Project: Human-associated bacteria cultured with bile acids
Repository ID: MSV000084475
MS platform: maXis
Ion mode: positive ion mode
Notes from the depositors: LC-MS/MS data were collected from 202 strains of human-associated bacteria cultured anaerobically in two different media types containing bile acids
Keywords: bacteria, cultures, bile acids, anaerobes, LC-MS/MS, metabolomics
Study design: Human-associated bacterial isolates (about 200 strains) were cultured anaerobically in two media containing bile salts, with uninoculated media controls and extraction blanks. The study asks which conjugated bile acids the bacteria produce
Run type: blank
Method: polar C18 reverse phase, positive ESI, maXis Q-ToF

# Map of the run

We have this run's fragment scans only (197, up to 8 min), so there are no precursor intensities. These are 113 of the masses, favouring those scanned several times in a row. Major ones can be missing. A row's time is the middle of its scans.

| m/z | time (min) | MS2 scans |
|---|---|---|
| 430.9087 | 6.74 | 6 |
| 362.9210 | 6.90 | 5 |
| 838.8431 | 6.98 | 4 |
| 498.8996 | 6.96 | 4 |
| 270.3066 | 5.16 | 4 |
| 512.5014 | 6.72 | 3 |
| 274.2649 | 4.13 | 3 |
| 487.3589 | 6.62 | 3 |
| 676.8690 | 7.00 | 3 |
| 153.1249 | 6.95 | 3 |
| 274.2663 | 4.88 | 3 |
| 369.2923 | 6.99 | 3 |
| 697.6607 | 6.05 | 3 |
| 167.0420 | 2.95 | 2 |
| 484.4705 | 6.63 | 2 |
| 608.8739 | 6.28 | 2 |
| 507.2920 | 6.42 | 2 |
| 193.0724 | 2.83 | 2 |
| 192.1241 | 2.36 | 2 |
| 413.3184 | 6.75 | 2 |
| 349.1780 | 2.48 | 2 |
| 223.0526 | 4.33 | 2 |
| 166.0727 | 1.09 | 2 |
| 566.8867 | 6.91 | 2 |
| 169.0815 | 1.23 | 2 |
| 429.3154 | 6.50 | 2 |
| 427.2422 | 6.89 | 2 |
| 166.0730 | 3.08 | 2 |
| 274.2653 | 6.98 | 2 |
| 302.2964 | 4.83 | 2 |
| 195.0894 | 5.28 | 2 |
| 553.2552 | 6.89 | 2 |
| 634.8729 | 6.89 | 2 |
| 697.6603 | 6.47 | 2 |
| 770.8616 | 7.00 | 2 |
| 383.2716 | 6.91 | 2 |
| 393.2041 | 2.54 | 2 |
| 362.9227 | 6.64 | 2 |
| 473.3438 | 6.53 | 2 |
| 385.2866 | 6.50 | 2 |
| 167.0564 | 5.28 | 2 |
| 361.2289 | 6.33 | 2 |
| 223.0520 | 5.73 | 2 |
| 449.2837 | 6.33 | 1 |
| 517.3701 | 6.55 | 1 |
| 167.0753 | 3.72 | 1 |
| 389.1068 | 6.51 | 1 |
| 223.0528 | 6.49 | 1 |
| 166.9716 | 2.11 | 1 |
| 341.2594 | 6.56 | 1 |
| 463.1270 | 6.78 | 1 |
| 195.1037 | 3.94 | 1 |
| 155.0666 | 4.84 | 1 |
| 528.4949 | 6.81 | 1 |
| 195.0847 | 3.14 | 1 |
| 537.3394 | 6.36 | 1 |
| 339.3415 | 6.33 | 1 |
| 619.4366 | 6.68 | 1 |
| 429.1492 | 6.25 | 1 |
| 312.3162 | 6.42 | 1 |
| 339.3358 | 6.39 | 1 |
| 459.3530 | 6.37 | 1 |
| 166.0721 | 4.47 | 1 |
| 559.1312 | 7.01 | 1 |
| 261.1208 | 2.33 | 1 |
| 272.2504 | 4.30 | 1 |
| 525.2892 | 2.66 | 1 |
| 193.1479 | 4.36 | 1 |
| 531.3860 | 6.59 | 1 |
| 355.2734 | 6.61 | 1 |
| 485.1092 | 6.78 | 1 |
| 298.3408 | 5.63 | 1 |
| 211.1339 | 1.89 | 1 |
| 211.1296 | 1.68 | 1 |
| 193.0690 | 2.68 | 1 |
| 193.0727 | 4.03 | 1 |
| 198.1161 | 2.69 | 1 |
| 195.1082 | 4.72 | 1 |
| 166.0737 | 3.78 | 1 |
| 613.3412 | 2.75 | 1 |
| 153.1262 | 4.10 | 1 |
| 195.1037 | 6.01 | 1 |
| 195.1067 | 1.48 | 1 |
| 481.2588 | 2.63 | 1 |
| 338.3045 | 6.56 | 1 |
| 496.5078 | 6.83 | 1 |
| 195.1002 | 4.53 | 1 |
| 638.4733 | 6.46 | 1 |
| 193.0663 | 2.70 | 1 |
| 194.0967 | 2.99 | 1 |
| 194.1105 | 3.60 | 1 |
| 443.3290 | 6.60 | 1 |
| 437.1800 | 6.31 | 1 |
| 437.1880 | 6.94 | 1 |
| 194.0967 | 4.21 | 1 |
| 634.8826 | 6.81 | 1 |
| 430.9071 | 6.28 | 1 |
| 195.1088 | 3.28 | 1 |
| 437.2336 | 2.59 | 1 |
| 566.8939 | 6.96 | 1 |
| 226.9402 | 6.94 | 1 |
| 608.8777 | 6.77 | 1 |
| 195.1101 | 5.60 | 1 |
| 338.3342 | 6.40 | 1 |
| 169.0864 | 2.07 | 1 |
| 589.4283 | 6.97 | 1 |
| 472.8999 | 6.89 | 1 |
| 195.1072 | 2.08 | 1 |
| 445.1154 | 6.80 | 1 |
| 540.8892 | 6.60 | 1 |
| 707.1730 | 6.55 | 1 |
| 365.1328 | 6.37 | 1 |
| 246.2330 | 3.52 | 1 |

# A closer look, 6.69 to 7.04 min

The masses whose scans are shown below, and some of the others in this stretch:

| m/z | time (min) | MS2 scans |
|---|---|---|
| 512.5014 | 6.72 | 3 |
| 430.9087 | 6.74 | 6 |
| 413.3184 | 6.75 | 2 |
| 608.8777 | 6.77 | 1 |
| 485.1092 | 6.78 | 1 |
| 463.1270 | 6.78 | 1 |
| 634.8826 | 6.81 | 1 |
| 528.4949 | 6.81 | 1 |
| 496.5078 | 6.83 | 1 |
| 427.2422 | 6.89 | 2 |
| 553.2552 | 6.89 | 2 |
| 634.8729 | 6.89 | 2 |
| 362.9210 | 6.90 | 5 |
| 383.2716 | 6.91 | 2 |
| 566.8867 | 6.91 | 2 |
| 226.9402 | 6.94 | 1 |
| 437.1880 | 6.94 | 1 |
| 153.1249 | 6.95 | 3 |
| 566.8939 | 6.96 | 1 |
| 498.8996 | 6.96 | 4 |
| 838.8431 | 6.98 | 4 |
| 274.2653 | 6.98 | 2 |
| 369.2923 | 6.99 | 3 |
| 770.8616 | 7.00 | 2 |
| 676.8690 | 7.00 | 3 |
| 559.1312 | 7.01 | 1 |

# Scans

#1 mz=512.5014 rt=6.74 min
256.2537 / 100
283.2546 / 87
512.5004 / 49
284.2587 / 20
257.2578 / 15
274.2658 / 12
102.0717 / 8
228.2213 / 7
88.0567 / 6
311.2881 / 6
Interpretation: Composition C32H66NO3+; not identified further. This scan alone may not settle the call. Much of the strong signal is not assigned to this ion.

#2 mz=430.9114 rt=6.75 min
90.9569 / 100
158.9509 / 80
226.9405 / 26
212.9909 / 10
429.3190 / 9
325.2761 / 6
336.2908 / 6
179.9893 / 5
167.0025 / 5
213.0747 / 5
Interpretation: Likely salt cluster ion.

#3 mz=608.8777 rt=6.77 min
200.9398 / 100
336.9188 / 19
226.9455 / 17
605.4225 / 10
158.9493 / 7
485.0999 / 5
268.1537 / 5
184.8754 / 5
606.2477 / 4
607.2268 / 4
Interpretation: Probably not a sample metabolite as such: salt cluster ion, C7H9N2O18Na7K+. This scan alone may not settle the call.

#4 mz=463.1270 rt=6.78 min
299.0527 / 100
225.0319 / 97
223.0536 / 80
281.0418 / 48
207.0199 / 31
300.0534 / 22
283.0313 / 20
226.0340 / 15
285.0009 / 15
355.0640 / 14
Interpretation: Best ion formula, uncertain: C23H22F3N2O3S+. This scan alone may not settle the call.
Peaks:
355.0640: C20H12F3NS+•
225.0319: C9H9N2O3S+

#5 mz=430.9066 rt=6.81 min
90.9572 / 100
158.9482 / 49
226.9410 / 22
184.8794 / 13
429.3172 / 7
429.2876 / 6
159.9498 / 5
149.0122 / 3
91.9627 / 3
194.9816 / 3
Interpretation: Likely inorganic or metal-containing ion.

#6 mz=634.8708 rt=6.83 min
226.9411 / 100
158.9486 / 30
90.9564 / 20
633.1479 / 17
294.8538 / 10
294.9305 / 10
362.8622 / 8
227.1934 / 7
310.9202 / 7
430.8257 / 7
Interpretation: Likely inorganic or metal-containing ion.

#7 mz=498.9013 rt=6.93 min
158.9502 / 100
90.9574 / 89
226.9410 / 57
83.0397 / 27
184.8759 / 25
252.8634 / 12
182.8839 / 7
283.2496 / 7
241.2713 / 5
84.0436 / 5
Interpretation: Likely salt cluster ion.

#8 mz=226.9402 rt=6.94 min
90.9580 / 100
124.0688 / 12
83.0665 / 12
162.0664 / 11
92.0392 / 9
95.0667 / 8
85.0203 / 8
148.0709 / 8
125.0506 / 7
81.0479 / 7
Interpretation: Best ion formula, uncertain: C8HCl2N2O2+. This scan alone may not settle the call.

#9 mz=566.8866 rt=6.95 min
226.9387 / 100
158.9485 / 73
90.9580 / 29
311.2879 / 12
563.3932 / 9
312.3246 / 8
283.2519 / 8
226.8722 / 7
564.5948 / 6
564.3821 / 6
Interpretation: Likely salt cluster ion.

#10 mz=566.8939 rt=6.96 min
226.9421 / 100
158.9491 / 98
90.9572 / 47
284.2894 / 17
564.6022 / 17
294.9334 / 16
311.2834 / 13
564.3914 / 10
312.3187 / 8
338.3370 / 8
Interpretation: Likely inorganic or metal-containing ion. This scan alone may not settle the call.

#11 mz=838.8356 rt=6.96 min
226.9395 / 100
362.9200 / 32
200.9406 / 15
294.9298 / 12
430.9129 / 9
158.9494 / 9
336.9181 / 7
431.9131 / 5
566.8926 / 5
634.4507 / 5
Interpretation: Likely salt cluster ion. This scan alone may not settle the call.

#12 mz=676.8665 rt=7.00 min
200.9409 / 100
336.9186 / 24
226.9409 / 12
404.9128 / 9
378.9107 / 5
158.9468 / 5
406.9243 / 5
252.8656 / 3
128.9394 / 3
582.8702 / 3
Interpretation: Likely inorganic or metal-containing ion.

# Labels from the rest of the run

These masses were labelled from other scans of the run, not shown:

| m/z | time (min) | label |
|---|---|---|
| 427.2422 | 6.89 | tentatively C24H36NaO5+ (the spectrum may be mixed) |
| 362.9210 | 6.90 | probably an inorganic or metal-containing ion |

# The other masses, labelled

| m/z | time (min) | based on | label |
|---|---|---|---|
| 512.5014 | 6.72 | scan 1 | probably C32H66NO3+ (the spectrum may be mixed) |
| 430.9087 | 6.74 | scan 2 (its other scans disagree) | probably a salt cluster ion |
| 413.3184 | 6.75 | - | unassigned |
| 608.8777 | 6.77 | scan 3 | probably a salt cluster ion |
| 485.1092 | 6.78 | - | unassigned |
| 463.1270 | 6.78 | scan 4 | tentatively C23H22F3N2O3S+ |
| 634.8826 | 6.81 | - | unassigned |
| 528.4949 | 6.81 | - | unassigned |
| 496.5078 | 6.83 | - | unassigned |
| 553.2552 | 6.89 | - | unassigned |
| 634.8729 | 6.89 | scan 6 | probably an inorganic or metal-containing ion |
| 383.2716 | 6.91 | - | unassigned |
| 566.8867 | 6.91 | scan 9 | probably a salt cluster ion |
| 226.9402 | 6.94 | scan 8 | tentatively C8HCl2N2O2+ |
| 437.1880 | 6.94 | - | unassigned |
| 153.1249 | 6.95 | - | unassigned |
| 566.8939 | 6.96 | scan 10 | probably an inorganic or metal-containing ion |
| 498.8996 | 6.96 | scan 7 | probably a salt cluster ion |
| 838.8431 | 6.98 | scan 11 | probably a salt cluster ion |
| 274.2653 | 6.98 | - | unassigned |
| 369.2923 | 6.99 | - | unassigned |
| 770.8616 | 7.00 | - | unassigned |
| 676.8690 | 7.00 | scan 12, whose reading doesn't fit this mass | unassigned |
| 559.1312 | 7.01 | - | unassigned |